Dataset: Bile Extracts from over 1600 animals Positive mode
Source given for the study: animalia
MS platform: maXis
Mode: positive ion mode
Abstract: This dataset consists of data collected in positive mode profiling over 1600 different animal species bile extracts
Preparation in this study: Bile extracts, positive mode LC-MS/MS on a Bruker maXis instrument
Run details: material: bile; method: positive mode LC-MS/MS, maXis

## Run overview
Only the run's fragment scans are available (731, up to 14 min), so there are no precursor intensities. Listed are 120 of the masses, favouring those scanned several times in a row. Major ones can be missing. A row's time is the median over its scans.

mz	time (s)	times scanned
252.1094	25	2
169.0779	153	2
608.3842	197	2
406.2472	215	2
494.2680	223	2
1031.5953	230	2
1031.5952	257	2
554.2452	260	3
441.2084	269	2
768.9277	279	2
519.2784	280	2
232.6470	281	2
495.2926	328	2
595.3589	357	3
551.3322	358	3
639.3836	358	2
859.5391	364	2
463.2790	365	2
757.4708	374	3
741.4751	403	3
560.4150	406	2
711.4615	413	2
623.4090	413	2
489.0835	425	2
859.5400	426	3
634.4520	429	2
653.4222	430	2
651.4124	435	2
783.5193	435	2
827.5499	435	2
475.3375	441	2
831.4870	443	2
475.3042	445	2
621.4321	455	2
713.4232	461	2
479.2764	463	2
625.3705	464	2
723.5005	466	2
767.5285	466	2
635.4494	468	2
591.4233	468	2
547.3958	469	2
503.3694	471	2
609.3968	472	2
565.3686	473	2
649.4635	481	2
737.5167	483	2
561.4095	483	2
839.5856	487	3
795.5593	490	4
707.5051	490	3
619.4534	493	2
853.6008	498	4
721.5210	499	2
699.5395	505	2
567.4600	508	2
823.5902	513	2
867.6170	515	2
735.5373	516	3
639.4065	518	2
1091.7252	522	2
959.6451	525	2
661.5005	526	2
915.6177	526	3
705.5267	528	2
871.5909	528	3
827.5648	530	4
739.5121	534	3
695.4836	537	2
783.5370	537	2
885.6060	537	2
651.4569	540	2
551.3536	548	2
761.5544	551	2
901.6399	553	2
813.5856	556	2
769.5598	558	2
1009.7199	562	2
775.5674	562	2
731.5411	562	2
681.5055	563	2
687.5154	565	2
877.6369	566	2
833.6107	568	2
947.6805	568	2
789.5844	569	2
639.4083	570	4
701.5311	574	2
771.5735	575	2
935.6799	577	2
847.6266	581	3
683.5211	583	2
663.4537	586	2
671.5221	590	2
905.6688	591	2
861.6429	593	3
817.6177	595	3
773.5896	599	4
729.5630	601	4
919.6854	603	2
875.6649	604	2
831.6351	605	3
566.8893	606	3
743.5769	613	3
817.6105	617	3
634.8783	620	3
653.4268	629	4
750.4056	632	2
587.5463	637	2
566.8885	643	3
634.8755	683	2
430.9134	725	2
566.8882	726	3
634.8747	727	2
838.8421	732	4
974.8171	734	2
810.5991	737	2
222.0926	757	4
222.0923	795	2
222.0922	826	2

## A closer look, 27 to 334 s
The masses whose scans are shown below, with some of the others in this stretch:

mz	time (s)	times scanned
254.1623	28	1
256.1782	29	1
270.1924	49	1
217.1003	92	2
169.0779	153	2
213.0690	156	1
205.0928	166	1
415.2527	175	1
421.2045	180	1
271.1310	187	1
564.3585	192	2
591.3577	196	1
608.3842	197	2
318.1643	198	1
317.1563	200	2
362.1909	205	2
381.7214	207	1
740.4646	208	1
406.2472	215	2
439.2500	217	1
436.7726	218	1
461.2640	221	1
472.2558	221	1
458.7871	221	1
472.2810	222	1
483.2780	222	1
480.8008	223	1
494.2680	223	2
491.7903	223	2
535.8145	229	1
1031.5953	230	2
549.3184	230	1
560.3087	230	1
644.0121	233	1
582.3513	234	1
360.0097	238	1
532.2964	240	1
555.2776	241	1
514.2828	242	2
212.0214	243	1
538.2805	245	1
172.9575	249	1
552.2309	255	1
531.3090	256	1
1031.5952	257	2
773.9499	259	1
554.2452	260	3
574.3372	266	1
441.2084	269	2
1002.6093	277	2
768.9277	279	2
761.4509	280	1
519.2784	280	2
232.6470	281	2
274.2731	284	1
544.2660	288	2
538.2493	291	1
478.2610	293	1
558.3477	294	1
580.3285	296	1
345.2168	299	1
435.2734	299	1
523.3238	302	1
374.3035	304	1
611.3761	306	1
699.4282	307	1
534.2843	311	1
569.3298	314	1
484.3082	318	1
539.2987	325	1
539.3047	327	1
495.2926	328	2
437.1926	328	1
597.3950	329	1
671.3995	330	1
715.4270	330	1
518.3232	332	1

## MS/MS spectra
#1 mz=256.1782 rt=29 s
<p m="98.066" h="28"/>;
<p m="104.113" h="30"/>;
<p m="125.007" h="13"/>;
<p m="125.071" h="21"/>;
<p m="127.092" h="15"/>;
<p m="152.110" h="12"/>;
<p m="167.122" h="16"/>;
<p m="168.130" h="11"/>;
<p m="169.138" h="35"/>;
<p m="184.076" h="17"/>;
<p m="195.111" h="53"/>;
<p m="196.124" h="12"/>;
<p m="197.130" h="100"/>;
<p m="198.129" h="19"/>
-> Best ion formula, uncertain: C11H22N5O2+. A better scan would help confirm this. Some main peaks are unassigned, so the spectrum may be mixed.

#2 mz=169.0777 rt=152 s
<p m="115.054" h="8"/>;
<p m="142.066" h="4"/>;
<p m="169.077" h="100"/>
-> Fragment formulas: 142.066 C10H8N+, 115.054 C9H7+. [M+H]+ of C11H8N2; best candidate, uncertain: Norharman, c1ccc2c(c1)[nH]c1cnccc12.
Structure candidates for C11H8N2 [M+H]+, most likely first: 0.63 Norharman, c1ccc2c(c1)[nH]c1cnccc12; 0.04 Carboline, c1ccc2c(c1)[nH]c1ncccc12; 0.33 something else

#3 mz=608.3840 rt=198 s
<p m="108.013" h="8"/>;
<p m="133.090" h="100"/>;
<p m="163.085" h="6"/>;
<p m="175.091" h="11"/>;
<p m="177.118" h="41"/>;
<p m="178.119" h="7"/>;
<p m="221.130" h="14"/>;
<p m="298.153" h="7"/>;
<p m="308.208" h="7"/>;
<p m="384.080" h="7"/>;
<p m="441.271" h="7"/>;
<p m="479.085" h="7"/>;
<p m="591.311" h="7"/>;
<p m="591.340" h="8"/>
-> Best ion formula, uncertain: C26H58NO14+. Some main peaks are unassigned, so the spectrum may be mixed.

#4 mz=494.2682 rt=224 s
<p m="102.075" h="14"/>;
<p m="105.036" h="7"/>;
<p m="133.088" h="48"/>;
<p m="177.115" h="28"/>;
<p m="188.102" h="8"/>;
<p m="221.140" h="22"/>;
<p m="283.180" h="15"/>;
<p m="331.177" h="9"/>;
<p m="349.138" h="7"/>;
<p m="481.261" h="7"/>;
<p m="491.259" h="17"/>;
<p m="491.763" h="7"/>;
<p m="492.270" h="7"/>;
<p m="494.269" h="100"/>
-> Best ion formula, uncertain: C27H41O6S+. What was isolated is the M+1 isotope of that ion.

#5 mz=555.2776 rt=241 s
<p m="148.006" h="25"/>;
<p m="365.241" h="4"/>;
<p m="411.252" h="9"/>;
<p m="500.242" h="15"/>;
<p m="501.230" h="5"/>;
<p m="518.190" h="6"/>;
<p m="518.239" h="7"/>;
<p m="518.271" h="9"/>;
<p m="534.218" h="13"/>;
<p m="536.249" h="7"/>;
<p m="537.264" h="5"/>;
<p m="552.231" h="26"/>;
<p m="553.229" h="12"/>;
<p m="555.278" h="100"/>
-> Composition C26H45NNaO8S+; not identified further. What was isolated is the M+1 isotope of that ion.

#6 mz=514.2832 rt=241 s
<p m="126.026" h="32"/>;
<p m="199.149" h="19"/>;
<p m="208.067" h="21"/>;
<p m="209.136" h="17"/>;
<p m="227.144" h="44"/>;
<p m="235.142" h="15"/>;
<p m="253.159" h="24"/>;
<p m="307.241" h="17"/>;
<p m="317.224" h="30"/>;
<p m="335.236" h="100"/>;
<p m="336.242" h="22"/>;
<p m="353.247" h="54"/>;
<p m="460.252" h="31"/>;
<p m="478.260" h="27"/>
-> Peaks explained: 335.236 C24H31O+, 227.144 C16H19O+. [M+H]+ of C26H43NO7S; best candidate, uncertain: 7-oxo-taurodeoxycholate, CC(CCC(=O)NCCS(=O)(=O)O)C1CCC2C3C(=O)CC4CC(O)CCC4(C)C3CC(O)C12C.
Structure candidates for C26H43NO7S [M+H]+, most likely first: 0.52 7-oxo-taurodeoxycholate, CC(CCC(=O)NCCS(=O)(=O)O)C1CCC2C3C(=O)CC4CC(O)CCC4(C)C3CC(O)C12C; 0.48 something else

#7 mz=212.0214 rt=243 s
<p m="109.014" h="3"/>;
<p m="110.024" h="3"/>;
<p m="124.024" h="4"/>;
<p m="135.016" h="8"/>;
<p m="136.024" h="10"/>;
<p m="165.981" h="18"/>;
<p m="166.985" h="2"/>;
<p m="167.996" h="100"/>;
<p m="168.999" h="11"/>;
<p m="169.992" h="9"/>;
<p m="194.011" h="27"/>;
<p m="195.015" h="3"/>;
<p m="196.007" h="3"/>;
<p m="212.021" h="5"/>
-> Composition C9H10NOS2+; not identified further. A better scan would help confirm this. Some main peaks are unassigned, so the spectrum may be mixed.

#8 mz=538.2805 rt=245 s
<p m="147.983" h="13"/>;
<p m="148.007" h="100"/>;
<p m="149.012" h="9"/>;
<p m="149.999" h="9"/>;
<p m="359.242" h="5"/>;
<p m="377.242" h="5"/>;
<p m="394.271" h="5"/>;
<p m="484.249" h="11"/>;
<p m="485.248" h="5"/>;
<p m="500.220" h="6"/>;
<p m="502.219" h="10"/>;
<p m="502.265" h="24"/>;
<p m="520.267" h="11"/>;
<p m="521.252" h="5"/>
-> Fragment formulas: 148.007 C4H6NO3S+, 147.983 C5H3NNaOS+. Likely formula C26H45NO7S ([M+Na]+, ion C26H45NNaO7S+).
Structure candidates for C26H45NO7S [M+Na]+, most likely first: 0.08 taurohyocholic acid, CC(CCC(=O)NCCS(=O)(=O)O)C1CCC2C3C(O)C(O)C4CC(O)CCC4(C)C3CCC12C; 0.05 CC(CCC(=O)NCCS(=O)(=O)O)C1CCC2C3(O)CCC4CC(O)CCC4(C)C3CC(O)C12C; 0.04 CC(CCC(=O)NCCS(=O)(=O)O)C1CCC2C3CC(O)C4CC(O)CCC4(C)C3CC(O)C12C; 0.03 CC(CCC(=O)NCCS(=O)(=O)O)C1CCC2C3C(O)CC4CC(O)CCC4(C)C3C(O)CC12C; 0.80 something else

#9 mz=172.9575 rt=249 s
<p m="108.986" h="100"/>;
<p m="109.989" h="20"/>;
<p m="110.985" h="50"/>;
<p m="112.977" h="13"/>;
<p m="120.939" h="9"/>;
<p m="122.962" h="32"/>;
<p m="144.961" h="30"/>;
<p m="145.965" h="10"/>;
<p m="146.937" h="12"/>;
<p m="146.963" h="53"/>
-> Reads as inorganic or metal-containing ion.

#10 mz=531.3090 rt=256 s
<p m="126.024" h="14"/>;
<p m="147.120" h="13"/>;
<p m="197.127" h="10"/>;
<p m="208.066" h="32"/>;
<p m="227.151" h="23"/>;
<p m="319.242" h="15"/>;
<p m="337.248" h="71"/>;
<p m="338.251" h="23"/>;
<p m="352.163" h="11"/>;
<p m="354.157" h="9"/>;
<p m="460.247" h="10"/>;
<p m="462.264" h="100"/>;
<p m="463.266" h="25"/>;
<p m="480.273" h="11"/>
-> Best ion formula, uncertain: C26H47N2O7S+. Another ion of the same compound would help confirm this.

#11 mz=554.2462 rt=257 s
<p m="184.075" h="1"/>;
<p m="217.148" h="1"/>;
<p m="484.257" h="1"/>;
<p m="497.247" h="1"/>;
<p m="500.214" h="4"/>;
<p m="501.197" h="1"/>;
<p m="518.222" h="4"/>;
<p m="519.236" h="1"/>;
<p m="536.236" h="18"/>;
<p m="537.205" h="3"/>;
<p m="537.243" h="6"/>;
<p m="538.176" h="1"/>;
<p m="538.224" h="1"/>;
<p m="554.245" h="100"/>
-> Best ion formula, uncertain: C29H36N3O8+. A better scan would help confirm this.

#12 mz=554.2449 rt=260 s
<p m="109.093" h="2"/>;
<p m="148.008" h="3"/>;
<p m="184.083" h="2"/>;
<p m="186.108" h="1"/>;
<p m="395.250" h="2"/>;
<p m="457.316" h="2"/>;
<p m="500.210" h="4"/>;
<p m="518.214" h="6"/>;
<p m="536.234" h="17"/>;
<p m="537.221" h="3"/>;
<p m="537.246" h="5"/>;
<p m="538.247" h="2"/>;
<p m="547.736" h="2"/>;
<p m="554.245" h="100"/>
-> Best ion formula, uncertain: C29H36N3O8+. A better scan would help confirm this.

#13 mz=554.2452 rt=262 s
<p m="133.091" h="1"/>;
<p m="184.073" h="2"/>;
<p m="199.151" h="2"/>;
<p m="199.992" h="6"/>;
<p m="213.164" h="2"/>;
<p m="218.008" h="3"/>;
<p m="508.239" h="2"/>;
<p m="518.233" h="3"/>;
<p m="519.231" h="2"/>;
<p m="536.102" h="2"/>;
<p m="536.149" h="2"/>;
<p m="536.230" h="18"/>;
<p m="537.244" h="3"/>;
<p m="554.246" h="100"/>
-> Best ion formula, uncertain: C29H36N3O8+. A better scan would help confirm this.

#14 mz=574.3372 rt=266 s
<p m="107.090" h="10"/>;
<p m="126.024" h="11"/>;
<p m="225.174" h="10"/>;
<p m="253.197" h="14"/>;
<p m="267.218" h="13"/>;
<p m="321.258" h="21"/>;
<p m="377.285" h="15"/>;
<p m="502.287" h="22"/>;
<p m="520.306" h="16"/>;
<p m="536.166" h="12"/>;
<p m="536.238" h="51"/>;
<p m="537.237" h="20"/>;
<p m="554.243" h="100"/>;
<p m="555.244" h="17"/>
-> Composition C29H52NO8S+; not identified further. A better scan would help confirm this. Some main peaks are unassigned, so the spectrum may be mixed.

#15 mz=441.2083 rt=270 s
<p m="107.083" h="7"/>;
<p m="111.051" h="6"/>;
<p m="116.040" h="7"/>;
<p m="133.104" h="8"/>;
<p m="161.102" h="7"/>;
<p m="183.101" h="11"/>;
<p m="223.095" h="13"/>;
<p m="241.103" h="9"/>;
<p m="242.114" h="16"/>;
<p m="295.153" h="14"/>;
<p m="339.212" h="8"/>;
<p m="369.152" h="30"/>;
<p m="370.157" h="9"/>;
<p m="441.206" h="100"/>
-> Likely formula C20H34O9 ([M+Na]+, ion C20H34NaO9+). A better scan would help confirm this.

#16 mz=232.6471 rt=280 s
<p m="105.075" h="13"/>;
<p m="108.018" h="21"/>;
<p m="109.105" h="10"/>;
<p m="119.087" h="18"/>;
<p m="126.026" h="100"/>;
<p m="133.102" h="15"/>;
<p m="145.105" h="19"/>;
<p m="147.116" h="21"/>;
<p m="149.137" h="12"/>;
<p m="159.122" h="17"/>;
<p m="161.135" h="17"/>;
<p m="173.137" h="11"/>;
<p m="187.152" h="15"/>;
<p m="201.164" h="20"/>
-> Unassigned.

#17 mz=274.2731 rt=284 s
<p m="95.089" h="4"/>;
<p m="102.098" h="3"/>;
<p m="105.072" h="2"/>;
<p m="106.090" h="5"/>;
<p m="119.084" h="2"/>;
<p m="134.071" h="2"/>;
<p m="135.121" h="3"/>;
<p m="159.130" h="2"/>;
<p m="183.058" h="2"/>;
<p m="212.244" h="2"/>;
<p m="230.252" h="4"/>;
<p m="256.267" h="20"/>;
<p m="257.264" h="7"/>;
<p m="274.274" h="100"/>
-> Composition C16H36NO2+; not identified further. A better scan would help confirm this.

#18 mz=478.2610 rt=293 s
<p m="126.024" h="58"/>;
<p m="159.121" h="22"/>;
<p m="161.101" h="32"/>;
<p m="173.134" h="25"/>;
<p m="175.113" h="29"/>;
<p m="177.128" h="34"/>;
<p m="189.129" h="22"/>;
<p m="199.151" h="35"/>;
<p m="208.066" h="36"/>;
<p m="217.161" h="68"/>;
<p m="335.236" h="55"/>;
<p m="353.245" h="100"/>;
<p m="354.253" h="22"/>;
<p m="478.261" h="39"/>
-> Fragments: 353.245 C24H33O2+, 335.236 C24H31O+, 217.161 C12H25OS+, 199.151 C12H23S+. Likely formula C26H39NO5S ([M+H]+, ion C26H40NO5S+).
Structure candidates, most likely first: 0.17 CC(CCC(=O)NCCS(=O)(=O)O)C1CCC2C3C=CC4=CC(=O)CCC4(C)C3CCC12C as [M+H]+ (in silico); 0.06 CC(CCC(=O)NCCS(=O)(=O)O)C1CCC2C3C(O)CC4=CC(=O)CCC4(C)C3CCC12C as [M+H-H2O]+; 0.77 something else

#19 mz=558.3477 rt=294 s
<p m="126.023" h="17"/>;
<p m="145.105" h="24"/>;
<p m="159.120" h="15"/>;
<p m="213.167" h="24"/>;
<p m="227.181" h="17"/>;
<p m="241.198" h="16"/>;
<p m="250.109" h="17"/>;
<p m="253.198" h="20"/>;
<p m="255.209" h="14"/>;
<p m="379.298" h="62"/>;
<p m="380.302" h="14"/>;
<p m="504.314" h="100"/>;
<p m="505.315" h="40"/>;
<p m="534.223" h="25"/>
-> Likely formula C29H51NO7S ([M+H]+, ion C29H52NO7S+). A better scan would help confirm this.
Structure candidates for C29H51NO7S [M+H]+, most likely first: 0.06 CC(CCCC(C)C1CCC2C3C(O)CC4CC(O)CCC4(C)C3CC(O)C12C)C(=O)NCCS(=O)(=O)O; 0.04 CC(CCCC(C)C1CCC2C3C(O)CC4CC(O)CC(O)C4(C)C3CCC12C)C(=O)NCCS(=O)(=O)O; 0.04 CC(CCC(O)C(C)C(=O)NCCS(=O)(=O)O)C1CCC2C3C(O)CC4CC(O)CCC4(C)C3CCC12C (in silico); 0.86 something else

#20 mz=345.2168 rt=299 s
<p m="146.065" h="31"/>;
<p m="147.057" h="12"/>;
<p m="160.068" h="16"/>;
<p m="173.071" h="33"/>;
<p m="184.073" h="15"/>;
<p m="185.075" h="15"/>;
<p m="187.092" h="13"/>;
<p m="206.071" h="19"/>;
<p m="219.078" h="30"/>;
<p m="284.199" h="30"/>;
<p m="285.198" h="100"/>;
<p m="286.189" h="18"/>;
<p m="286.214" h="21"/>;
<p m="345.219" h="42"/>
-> Likely formula C20H28N2O3 ([M+H]+, ion C20H29N2O3+). A better scan would help confirm this.

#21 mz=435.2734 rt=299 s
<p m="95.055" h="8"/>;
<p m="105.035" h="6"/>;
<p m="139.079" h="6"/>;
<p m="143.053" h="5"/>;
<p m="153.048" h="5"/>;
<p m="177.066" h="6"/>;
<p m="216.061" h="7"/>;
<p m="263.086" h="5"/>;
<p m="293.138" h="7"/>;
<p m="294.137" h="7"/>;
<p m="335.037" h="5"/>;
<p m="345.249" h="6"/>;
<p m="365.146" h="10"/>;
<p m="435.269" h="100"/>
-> Best ion formula, uncertain: C23H40NaO6+. Another ion of the same compound would help confirm this.

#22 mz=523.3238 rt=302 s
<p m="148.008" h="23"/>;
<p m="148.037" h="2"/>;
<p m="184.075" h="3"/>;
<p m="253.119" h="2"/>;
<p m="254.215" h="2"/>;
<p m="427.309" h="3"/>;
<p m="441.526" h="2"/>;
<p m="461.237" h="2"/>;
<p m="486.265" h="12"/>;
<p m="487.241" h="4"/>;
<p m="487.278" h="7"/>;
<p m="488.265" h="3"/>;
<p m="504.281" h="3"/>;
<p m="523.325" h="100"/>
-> Composition C29H48NO5S+; not identified further. What was isolated is the M+1 isotope of that ion.

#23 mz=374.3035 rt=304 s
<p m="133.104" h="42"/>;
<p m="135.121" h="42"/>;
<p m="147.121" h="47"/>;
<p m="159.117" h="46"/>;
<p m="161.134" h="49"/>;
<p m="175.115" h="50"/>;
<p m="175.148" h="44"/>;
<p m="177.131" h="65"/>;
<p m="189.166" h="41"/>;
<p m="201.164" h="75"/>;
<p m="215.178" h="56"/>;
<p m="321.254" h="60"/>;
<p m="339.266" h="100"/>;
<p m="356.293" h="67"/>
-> Best ion formula, uncertain: C24H40NO2+. Another ion of the same compound would help confirm this.

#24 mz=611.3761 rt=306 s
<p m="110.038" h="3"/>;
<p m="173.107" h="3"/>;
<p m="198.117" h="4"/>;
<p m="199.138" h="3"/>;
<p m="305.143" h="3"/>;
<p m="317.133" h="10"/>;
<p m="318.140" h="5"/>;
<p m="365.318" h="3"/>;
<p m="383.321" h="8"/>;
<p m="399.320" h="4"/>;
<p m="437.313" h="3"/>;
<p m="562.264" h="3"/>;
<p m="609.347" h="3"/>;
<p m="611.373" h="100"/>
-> Composition C33H55O10+; not identified further. A better scan would help confirm this.

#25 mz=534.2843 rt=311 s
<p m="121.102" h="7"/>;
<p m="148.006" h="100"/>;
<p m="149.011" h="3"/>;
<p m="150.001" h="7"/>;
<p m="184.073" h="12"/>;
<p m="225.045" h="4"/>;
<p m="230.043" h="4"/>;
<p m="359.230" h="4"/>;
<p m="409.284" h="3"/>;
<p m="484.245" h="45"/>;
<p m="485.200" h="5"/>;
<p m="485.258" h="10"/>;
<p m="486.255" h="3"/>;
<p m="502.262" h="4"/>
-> Best ion formula, uncertain: C27H45NNaO6S+. A better scan would help confirm this.

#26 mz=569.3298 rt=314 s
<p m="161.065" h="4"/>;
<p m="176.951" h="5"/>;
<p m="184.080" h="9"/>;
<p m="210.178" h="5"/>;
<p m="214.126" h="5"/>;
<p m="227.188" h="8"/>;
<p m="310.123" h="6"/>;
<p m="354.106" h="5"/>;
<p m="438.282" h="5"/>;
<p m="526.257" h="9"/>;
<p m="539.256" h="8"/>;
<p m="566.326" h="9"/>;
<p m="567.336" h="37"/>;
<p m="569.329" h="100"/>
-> Composition C30H49O10+; not identified further. A better scan would help confirm this.

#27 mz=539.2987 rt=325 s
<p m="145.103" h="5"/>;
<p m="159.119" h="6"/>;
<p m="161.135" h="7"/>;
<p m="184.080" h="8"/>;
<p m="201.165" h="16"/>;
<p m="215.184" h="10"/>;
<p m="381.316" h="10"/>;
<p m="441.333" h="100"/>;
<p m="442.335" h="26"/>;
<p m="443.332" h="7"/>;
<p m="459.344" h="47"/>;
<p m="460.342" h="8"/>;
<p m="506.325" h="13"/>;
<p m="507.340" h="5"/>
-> Likely formula C27H48O7S ([M+Na]+, ion C27H48NaO7S+).

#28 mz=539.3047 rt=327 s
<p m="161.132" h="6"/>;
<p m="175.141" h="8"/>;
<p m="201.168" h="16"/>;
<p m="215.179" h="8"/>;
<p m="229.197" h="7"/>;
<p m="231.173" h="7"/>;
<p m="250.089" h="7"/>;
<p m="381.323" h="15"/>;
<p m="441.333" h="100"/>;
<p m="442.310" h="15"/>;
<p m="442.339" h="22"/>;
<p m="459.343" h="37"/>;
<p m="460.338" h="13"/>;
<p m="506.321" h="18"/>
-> Best ion formula, uncertain: C27H48NaO7S+. A better scan would help confirm this.

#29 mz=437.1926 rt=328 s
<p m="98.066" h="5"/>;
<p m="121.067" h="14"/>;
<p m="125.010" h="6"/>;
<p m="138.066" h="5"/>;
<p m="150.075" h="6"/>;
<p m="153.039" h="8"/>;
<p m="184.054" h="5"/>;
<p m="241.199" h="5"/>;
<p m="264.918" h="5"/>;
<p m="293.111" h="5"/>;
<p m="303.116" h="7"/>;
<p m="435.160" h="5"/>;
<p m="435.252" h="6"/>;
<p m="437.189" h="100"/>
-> Best ion formula, uncertain: C24H30NaO6+. A better scan would help confirm this.

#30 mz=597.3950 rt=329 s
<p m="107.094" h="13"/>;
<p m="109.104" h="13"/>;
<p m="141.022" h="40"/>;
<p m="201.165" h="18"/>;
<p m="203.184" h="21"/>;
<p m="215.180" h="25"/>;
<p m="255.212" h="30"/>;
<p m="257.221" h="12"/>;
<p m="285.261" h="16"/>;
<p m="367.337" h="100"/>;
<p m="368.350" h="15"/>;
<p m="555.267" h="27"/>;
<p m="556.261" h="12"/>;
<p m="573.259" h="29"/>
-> Best ion formula, uncertain: C33H57O9+. A better scan would help confirm this. Some main peaks are unassigned, so the spectrum may be mixed.

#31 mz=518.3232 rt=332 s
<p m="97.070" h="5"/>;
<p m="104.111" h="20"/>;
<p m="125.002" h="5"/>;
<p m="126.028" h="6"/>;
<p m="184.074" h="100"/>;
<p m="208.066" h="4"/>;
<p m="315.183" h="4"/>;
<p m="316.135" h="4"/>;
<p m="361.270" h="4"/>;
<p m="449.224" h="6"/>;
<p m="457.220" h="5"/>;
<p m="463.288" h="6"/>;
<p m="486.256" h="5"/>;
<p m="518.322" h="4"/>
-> A weak lead: LPC 18:3, C26H48NO7P, [M+H]+.

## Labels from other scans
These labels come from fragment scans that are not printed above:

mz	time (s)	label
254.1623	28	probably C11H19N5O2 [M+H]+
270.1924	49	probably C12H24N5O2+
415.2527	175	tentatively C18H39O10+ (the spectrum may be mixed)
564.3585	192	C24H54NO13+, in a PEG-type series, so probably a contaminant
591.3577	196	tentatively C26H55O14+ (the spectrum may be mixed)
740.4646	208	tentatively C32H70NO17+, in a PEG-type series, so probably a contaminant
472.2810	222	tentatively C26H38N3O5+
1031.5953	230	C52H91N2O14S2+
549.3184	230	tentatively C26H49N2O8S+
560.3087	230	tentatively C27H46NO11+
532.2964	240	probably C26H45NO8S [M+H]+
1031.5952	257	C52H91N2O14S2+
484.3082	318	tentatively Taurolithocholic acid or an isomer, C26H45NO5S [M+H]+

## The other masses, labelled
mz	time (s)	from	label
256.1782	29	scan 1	tentatively C11H22N5O2+ (the spectrum may be mixed)
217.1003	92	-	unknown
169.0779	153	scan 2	tentatively Norharman, C11H8N2 [M+H]+
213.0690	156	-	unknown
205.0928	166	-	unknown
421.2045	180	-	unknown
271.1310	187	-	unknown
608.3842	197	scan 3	tentatively C26H58NO14+ (the spectrum may be mixed), in a PEG-type series, so probably a contaminant
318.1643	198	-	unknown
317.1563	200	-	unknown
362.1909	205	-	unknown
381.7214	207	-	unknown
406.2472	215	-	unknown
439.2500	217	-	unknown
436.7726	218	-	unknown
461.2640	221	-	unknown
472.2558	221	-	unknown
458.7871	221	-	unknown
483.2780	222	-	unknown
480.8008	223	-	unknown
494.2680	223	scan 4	perhaps an isotope peak of C27H41O6S+
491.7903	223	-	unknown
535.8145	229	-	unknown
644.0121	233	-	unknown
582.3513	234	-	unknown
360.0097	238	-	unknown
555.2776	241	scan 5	perhaps an isotope peak of C26H45NNaO8S+
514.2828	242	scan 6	tentatively 7-oxo-taurodeoxycholate, C26H43NO7S [M+H]+
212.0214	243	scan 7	probably C9H10NOS2+ (the spectrum may be mixed)
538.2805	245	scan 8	probably C26H45NO7S [M+Na]+
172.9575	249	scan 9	probably an inorganic or metal-containing ion
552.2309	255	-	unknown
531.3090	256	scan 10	tentatively C26H47N2O7S+
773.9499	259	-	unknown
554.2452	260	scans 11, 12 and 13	tentatively C29H36N3O8+
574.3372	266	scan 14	probably C29H52NO8S+ (the spectrum may be mixed)
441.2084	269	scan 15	probably C20H34O9 [M+Na]+
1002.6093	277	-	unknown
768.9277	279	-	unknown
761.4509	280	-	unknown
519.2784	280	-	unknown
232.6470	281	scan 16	unknown
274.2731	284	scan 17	probably C16H36NO2+
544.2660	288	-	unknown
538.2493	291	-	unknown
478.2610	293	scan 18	probably C26H39NO5S [M+H]+
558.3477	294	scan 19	probably C29H51NO7S [M+H]+
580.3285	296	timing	probably [M+Na]+ of the molecule that gives 558.3477 (C29H51NO7S)
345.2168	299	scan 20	probably C20H28N2O3 [M+H]+
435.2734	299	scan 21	tentatively C23H40NaO6+
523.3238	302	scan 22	perhaps an isotope peak of C29H48NO5S+
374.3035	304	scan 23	tentatively C24H40NO2+
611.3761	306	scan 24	probably C33H55O10+
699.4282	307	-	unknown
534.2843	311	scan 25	tentatively C27H45NNaO6S+
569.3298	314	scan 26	probably C30H49O10+
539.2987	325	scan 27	probably C27H48O7S [M+Na]+
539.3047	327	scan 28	tentatively C27H48NaO7S+
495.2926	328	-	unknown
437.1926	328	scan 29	tentatively C24H30NaO6+
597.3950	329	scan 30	tentatively C33H57O9+ (the spectrum may be mixed)
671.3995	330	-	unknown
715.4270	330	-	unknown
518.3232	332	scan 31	tentatively LPC 18:3, C26H48NO7P [M+H]+

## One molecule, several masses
- At 294 s, 2 masses probably come from one molecule, C29H51NO7S: 558.3477 [M+H]+ and 580.3285 [M+Na]+.